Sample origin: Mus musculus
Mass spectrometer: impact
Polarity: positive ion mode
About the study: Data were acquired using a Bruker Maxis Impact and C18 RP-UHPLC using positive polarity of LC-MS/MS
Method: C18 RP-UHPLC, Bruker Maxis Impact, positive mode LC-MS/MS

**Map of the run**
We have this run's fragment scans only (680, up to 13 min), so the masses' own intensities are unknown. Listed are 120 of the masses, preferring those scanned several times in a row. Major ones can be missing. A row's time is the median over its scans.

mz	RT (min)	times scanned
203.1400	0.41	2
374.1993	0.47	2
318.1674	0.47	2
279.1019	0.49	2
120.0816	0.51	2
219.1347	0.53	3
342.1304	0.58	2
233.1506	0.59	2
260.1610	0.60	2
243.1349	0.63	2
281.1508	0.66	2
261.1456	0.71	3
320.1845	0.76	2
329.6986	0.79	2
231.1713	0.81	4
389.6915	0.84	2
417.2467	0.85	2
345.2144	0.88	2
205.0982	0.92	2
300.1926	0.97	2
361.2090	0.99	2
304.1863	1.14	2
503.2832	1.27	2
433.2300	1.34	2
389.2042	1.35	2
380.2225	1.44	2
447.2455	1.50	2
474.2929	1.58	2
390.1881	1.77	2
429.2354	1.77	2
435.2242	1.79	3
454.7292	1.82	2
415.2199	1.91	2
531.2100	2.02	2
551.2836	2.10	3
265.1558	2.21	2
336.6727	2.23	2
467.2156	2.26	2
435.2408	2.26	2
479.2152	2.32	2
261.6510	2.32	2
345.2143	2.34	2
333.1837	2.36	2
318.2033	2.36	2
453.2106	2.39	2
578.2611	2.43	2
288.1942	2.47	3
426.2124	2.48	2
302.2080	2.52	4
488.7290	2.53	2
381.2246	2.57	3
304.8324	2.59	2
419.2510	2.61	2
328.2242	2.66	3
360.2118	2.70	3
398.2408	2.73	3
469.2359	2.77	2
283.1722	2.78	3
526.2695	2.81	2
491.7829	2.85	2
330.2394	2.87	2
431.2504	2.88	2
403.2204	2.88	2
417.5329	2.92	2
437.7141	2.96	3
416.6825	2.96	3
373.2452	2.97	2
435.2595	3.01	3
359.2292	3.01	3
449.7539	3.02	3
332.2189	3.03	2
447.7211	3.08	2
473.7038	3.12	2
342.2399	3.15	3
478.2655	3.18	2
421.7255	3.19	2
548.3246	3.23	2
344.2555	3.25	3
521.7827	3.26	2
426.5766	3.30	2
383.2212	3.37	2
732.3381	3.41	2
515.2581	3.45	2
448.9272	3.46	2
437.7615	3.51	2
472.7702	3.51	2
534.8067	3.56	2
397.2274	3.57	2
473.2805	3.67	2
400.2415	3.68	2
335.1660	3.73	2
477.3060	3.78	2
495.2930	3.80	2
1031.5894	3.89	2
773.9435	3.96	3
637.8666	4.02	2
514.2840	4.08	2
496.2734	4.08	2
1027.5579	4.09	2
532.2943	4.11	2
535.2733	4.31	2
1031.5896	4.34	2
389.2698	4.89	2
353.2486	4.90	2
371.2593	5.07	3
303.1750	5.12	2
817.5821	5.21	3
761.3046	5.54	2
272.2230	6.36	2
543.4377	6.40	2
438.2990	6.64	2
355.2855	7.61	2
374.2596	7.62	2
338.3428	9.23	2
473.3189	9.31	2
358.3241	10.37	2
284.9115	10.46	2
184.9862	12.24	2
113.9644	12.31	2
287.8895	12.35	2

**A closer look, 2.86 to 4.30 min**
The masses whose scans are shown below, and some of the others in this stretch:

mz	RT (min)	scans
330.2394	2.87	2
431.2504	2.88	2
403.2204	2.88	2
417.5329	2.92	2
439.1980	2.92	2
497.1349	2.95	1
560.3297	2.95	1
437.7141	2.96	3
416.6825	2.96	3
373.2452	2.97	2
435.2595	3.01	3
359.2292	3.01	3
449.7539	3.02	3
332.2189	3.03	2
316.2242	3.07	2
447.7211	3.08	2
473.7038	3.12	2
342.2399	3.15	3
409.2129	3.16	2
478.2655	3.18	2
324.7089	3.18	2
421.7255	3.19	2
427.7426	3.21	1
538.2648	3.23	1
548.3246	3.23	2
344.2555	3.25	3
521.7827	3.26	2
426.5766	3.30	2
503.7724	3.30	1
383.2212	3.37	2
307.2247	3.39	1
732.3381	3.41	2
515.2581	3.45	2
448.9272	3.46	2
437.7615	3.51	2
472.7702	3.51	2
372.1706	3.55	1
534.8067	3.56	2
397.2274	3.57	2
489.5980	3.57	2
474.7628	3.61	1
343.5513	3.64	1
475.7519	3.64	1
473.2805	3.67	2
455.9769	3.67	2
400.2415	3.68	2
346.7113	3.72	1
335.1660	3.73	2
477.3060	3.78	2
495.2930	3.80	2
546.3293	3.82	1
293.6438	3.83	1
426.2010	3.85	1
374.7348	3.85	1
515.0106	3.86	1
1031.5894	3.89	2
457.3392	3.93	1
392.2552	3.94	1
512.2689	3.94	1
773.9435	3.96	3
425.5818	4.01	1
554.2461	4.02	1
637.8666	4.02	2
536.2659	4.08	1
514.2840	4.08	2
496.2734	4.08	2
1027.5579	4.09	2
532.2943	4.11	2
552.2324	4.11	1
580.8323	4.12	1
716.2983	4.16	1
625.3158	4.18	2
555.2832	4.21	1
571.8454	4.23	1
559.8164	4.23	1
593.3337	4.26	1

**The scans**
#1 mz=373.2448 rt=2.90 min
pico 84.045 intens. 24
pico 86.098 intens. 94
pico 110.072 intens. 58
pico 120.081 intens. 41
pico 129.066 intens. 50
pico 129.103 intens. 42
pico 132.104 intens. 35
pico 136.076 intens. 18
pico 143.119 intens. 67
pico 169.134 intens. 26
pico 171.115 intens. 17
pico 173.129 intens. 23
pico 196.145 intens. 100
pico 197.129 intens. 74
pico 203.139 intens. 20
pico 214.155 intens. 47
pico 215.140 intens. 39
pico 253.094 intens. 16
Ion C17H33N4O5+, likely [M+H]+ of C17H32N4O5; structure open. A better scan would help confirm this.
Peak formulas, by exact mass: 84.045 = C4H6NO+; 110.072 = C5H8N3+; 129.066 = C5H9N2O2+; 143.119 = C7H15N2O+; 169.134 = C9H17N2O+; 173.129 = C8H17N2O2+; 196.145 = C10H18N3O+; 197.129 = C10H17N2O2+; 203.139 = C9H19N2O3+; 215.140 = C10H19N2O3+

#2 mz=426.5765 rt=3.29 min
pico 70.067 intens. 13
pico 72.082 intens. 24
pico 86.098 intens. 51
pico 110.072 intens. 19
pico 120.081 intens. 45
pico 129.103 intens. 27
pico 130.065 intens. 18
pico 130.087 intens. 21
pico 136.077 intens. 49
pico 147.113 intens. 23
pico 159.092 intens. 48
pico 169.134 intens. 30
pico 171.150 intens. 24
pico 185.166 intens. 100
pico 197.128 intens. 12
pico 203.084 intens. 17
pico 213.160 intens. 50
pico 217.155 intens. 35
Low-mass fragments fit 171.150 C9H19N2O+, 147.113 C6H15N2O2+, 130.087 C6H12NO2+.

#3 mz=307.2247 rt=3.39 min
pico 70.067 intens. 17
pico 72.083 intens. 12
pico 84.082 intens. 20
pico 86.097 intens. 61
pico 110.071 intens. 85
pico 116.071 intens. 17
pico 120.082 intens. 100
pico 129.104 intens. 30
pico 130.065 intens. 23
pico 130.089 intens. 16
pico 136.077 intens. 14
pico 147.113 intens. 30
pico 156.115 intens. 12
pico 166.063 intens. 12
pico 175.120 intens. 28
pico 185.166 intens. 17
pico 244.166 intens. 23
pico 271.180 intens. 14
Low-mass fragments fit 147.113 C6H15N2O2+, 116.071 C5H10NO2+, 86.097 C5H12N+, 84.082 C5H10N+. Possible markers: 86.097 (leucine or isoleucine immonium), 84.082 (lysine or pipecolate immonium).

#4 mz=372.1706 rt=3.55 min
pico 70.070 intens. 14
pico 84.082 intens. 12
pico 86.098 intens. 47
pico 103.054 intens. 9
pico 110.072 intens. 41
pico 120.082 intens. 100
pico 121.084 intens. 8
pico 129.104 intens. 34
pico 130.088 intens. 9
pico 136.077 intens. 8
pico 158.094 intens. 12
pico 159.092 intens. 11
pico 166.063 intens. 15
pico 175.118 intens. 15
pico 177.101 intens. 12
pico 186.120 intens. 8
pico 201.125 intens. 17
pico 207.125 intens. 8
Low-mass fragments fit 159.092 C10H11N2+.

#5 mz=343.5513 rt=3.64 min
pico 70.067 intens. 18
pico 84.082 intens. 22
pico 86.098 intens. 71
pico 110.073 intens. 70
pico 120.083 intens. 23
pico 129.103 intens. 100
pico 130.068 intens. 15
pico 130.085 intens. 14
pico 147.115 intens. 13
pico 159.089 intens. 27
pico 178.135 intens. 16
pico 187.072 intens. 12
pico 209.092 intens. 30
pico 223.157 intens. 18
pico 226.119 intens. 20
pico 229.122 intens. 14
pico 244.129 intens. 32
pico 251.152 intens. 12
Unassigned.

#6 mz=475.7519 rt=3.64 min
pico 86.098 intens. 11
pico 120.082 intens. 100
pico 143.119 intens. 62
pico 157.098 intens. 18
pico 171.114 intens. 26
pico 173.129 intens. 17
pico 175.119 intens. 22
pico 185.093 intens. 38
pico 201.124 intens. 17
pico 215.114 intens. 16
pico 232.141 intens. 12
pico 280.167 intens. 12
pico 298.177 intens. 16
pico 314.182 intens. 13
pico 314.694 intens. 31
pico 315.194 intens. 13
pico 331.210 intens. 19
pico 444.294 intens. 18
Low-mass fragments fit 157.098 C7H13N2O2+, 143.119 C7H15N2O+.

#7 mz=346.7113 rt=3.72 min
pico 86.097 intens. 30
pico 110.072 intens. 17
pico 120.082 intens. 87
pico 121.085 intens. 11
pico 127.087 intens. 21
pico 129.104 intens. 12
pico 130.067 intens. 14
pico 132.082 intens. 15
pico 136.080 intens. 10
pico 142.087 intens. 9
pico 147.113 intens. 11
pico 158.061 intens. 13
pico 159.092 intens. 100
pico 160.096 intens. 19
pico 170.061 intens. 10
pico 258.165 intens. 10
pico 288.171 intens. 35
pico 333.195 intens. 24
Low-mass fragments fit 132.082 C9H10N+, 127.087 C6H11N2O+, 86.097 C5H12N+. Possible markers: 86.097 (leucine or isoleucine immonium).

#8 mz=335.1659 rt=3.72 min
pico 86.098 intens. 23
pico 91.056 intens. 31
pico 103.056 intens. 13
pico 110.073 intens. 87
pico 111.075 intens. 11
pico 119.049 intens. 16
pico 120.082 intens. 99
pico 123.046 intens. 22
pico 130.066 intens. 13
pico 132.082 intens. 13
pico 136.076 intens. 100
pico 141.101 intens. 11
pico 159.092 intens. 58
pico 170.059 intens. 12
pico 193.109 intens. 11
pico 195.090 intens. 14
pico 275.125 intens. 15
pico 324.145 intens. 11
Low-mass fragments fit 130.066 C9H8N+.

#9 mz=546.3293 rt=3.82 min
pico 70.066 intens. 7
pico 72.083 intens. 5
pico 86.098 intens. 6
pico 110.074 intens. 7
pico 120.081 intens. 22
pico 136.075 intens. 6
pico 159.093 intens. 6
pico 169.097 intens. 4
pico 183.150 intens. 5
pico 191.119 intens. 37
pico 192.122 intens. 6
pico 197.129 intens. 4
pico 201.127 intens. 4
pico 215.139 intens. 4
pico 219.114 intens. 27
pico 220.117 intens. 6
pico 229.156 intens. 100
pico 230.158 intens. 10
Ion C28H44N5O6+, likely [M+H]+ of C28H43N5O6; structure open. Class: Polypeptides.
Peak formulas, by exact mass: 70.066 = C4H8N+; 159.093 = C10H11N2+; 183.150 = C10H19N2O+; 191.119 = C11H15N2O+; 219.114 = C12H15N2O2+; 229.156 = C11H21N2O3+

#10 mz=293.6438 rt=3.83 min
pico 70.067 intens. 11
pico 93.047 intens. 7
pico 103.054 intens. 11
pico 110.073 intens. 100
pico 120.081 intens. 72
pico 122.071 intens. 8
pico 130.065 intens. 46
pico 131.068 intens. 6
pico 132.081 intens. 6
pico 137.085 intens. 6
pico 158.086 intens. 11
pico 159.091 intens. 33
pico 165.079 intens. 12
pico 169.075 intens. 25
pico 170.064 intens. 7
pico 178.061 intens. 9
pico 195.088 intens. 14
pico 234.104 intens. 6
No confident match or formula.

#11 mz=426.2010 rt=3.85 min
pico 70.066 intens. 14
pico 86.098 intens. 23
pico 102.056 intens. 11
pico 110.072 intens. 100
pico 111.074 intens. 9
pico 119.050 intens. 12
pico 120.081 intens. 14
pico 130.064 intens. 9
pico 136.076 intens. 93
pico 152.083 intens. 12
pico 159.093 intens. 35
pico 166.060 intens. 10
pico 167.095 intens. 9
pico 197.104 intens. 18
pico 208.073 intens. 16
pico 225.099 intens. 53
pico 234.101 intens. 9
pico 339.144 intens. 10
Low-mass fragments fit 70.066 C4H8N+.

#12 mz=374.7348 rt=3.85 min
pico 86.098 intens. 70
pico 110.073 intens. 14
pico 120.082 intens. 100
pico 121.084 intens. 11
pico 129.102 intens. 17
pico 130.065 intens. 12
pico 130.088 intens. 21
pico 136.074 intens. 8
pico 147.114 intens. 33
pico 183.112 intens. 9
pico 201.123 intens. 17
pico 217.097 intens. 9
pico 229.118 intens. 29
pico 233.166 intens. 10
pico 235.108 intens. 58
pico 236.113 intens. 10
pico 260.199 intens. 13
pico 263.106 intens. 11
Low-mass fragments fit 147.114 C6H15N2O2+, 86.098 C5H12N+. Possible markers: 86.098 (leucine or isoleucine immonium).

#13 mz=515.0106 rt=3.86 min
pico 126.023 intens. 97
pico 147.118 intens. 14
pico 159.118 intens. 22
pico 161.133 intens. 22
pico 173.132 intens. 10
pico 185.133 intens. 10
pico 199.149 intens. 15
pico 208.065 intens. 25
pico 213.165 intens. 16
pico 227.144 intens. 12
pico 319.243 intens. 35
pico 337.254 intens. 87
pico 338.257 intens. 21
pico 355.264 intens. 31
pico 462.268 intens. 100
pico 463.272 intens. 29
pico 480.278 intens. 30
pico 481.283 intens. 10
Low-mass fragments fit 161.133 C12H17+, 159.118 C12H15+, 147.118 C11H15+.

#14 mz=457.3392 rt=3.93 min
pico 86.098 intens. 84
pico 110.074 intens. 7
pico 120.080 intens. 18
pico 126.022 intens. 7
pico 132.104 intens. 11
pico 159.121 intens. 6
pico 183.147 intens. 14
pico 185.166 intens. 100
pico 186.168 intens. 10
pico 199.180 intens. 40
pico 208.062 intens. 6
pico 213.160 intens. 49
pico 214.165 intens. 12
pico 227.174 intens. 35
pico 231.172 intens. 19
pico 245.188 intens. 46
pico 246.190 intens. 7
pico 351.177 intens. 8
Best ion formula, uncertain: C23H45N4O5+. A better scan would help confirm this.

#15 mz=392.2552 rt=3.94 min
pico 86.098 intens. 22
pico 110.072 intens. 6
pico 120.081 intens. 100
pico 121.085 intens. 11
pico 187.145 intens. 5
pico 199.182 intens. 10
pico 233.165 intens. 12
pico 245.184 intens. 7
[M+H]+ of C21H33N3O4; a weak lead is Phe-Leu-Ile, CCC(C)C(NC(=O)C(CC(C)C)NC(=O)C(N)Cc1ccccc1)C(=O)O or something close to it. Class: Polypeptides.
Peak formulas, by exact mass: 86.098 = C5H12N+; 110.072 = C5H8N3+; 187.145 = C9H19N2O2+; 199.182 = C11H23N2O+; 233.165 = C14H21N2O+

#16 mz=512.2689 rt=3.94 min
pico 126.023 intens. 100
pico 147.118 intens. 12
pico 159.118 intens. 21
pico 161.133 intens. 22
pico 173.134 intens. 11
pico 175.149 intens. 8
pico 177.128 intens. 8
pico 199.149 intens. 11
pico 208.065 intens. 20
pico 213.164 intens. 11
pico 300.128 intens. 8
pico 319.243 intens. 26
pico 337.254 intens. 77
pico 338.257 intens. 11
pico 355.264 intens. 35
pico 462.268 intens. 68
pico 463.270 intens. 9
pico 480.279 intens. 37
Best ion formula, uncertain: C26H42NO7S+.
Peak formulas, by exact mass: 126.023 = C2H8NO3S+; 147.118 = C11H15+; 159.118 = C12H15+; 161.133 = C12H17+; 173.134 = C13H17+; 175.149 = C13H19+; 177.128 = C12H17O+; 199.149 = C15H19+; 208.065 = C7H14NO4S+; 213.164 = C16H21+; 300.128 = C14H22NO4S+; 319.243 = C24H31+; 337.254 = C24H33O+; 355.264 = C24H35O2+

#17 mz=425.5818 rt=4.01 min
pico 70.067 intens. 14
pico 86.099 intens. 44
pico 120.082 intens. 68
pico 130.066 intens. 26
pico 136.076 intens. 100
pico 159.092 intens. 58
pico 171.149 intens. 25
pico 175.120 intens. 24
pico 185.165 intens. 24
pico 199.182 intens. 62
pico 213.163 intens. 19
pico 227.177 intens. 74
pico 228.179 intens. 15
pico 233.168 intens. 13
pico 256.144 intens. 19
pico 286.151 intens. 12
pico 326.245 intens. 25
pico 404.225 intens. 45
Low-mass fragments fit 159.092 C10H11N2+, 130.066 C9H8N+. Possible markers: 159.092 (tryptophan immonium), 130.066 (indole methylene).

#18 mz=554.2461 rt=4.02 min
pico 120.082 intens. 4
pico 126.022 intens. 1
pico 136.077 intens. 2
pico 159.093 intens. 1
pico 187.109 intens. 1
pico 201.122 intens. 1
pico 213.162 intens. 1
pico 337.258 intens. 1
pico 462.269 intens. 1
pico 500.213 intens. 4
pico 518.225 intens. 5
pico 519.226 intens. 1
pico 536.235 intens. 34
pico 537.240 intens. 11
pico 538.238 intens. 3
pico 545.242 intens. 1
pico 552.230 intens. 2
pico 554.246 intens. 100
Mass differences fit 2 H2O to 518.225.

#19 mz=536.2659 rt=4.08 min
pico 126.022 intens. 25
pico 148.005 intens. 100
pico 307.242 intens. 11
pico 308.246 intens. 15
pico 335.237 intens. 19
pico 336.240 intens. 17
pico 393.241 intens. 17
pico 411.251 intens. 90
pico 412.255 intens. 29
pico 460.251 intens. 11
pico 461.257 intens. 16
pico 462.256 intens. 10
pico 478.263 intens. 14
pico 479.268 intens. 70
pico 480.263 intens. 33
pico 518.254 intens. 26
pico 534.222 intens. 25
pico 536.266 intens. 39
Ion C26H43NNaO7S+, likely [M+Na]+ of C26H43NO7S; structure open.

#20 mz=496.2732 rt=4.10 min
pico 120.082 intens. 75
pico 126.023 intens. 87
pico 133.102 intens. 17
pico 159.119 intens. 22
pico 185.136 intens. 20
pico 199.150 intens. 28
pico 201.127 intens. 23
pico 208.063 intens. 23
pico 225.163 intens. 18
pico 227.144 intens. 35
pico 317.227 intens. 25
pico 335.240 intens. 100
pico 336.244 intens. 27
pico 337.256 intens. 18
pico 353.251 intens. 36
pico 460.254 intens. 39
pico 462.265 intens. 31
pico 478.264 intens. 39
Elutes with scan 19, and together they fit one molecule, C26H43NO7S, as [M+Na]+ there and [M+H-H2O]+ here. [M+H-H2O]+ of C26H43NO7S; probably CC(CCC(=O)NCCS(=O)(=O)O)C1CCC2C3C(O)CC4CC(=O)CCC4(C)C3CC(O)C12C or a near isomer. Class: Steroids and steroid derivatives.
Peak formulas, by exact mass: 126.023 = C2H8NO3S+; 133.102 = C10H13+; 199.150 = C15H19+; 227.144 = C16H19O+; 317.227 = C24H29+; 335.240 = C24H31O+; 353.251 = C24H33O2+; 460.254 = C26H38NO4S+ (loss of 2 H2O); 478.264 = C26H40NO5S+ (loss of H2O)
Possible structures (probability): CC(CCC(=O)NCCS(=O)(=O)O)C1CCC2C3C(O)CC4CC(=O)CCC4(C)C3CC(O)C12C as [M+H-H2O]+ 0.19; CC(CCC(=O)NCCS(=O)(=O)O)C1CCC2C3CCC4CC(=O)CCC4(C)C3=CC(O)C12C as [M+H]+ (in silico) 0.11; none of these 0.70

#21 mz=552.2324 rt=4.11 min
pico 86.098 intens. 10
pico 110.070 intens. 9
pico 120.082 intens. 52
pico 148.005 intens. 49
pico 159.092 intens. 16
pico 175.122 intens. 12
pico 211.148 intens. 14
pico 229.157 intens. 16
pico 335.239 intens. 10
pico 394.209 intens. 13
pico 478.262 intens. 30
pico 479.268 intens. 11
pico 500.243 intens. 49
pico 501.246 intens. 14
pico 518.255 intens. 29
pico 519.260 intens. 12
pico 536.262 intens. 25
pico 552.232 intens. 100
Best ion formula, uncertain: C24H34N5O10+. The call may need more than this one scan.

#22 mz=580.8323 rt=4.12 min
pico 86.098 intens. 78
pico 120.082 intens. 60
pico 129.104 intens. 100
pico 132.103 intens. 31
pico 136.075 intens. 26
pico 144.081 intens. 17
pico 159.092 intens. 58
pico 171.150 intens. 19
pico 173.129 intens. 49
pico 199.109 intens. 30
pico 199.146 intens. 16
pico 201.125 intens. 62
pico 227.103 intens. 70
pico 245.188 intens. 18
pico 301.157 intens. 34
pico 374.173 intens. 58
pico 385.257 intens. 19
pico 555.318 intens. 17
Low-mass fragments fit 171.150 C9H19N2O+, 159.092 C10H11N2+, 144.081 C10H10N+, 132.103 C6H14NO2+. Possible markers: 159.092 (tryptophan immonium).

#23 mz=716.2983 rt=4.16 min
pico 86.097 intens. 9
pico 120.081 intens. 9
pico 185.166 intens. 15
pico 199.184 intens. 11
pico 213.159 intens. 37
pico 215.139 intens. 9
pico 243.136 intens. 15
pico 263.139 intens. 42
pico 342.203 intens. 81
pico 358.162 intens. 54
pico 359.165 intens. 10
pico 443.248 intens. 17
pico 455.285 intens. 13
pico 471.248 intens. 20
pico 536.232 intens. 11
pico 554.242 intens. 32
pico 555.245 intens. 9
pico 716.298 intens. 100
Low-mass fragments fit 86.097 C5H12N+.

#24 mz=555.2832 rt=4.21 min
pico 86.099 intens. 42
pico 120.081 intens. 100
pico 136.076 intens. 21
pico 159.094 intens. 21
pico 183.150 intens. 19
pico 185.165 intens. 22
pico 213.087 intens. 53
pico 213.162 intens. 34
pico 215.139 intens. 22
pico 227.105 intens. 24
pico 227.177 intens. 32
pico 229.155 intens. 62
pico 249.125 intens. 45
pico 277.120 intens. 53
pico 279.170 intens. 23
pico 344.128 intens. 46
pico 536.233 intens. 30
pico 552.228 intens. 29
Best ion formula, uncertain: C29H39N4O7+.
Peak formulas, by exact mass: 183.150 = C10H19N2O+; 213.162 = C11H21N2O2+; 227.105 = C13H13N3O+•; 227.177 = C12H23N2O2+; 249.125 = C13H17N2O3+; 277.120 = C14H17N2O4+; 344.128 = C19H20O6+•

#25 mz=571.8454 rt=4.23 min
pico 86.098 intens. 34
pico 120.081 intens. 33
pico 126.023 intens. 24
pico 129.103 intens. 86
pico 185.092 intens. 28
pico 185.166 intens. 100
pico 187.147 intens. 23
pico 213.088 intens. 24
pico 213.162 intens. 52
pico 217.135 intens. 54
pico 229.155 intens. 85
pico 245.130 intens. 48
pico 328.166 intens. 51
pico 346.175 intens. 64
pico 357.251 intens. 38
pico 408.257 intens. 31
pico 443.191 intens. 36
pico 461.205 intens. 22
No annotation.

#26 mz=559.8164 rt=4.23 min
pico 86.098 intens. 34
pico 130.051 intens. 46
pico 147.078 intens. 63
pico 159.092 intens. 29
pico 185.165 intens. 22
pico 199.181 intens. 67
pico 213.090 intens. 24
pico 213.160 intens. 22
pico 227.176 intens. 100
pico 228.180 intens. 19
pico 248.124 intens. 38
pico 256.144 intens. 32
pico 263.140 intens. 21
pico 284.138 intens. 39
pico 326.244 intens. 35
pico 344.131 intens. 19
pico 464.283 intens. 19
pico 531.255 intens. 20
Low-mass fragments fit 159.092 C10H11N2+, 130.051 C5H8NO3+. Possible markers: 159.092 (tryptophan immonium).

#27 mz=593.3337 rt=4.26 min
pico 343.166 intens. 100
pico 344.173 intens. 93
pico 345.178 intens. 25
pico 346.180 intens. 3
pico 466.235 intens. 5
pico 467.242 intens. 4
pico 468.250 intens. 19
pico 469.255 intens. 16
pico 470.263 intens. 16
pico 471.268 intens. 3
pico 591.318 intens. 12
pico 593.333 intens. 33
Ion C33H45N4O6+, likely [M+H]+ of C33H44N4O6; structure open.

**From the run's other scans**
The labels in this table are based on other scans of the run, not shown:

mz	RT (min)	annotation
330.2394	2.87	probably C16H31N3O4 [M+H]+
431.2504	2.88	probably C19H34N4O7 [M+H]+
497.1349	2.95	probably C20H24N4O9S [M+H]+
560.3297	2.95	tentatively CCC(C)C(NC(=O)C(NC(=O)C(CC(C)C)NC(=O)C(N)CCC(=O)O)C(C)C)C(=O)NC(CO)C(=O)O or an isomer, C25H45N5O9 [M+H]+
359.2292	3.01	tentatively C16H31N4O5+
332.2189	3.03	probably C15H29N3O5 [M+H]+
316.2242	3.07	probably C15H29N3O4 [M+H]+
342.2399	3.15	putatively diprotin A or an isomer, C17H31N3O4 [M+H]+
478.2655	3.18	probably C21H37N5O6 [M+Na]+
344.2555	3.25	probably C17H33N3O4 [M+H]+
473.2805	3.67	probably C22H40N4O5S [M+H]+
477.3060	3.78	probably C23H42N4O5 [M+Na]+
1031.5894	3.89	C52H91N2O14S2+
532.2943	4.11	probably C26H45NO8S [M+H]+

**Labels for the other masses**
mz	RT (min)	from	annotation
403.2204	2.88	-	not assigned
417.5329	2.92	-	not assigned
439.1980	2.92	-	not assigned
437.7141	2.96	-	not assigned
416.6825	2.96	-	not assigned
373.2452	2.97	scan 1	probably C17H32N4O5 [M+H]+
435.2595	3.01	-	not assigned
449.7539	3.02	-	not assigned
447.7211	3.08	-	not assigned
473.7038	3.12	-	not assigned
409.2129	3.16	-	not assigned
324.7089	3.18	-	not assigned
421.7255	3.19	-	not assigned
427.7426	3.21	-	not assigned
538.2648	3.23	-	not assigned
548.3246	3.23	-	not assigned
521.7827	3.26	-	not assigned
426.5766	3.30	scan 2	not assigned
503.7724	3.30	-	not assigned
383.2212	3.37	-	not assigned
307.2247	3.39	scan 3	not assigned
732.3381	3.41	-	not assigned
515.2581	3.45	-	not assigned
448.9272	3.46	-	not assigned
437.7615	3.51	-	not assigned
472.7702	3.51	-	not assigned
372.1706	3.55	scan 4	not assigned
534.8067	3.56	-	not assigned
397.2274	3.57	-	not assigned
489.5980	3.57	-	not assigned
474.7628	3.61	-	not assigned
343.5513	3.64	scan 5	not assigned
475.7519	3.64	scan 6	not assigned
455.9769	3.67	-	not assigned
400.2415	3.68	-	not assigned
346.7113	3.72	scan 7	not assigned
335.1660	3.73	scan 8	not assigned
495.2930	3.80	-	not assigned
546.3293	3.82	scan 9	probably C28H43N5O6 [M+H]+
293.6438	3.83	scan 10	not assigned
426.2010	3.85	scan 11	not assigned
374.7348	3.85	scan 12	not assigned
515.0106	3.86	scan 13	not assigned
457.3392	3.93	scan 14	tentatively C23H45N4O5+
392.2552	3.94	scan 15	tentatively Phe-Leu-Ile or an isomer, C21H33N3O4 [M+H]+
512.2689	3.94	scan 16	tentatively C26H42NO7S+
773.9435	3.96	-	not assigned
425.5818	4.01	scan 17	not assigned
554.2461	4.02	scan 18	not assigned
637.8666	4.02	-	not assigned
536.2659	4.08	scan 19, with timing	probably [M+Na]+ of the molecule that gives 496.2734 (C26H43NO7S)
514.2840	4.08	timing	probably [M+H]+ of the molecule that gives 496.2734 (C26H43NO7S)
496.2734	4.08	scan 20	likely CC(CCC(=O)NCCS(=O)(=O)O)C1CCC2C3C(O)CC4CC(=O)CCC4(C)C3CC(O)C12C or an isomer, C26H43NO7S [M+H-H2O]+
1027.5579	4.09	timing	probably [2M+H]+ of the molecule that gives 496.2734 (C26H43NO7S)
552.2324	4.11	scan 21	tentatively C24H34N5O10+
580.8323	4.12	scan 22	not assigned
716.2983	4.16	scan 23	not assigned
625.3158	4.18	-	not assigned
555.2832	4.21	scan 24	tentatively C29H39N4O7+
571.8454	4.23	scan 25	not assigned
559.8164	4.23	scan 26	not assigned
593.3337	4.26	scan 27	probably C33H44N4O6 [M+H]+

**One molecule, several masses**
- At 4.08 min, 4 masses probably come from one molecule, likely CC(CCC(=O)NCCS(=O)(=O)O)C1CCC2C3C(O)CC4CC(=O)CCC4(C)C3CC(O)C12C or an isomer (C26H43NO7S): 496.2734 [M+H-H2O]+, 514.2840 [M+H]+, 536.2659 [M+Na]+ and 1027.5579 [2M+H]+.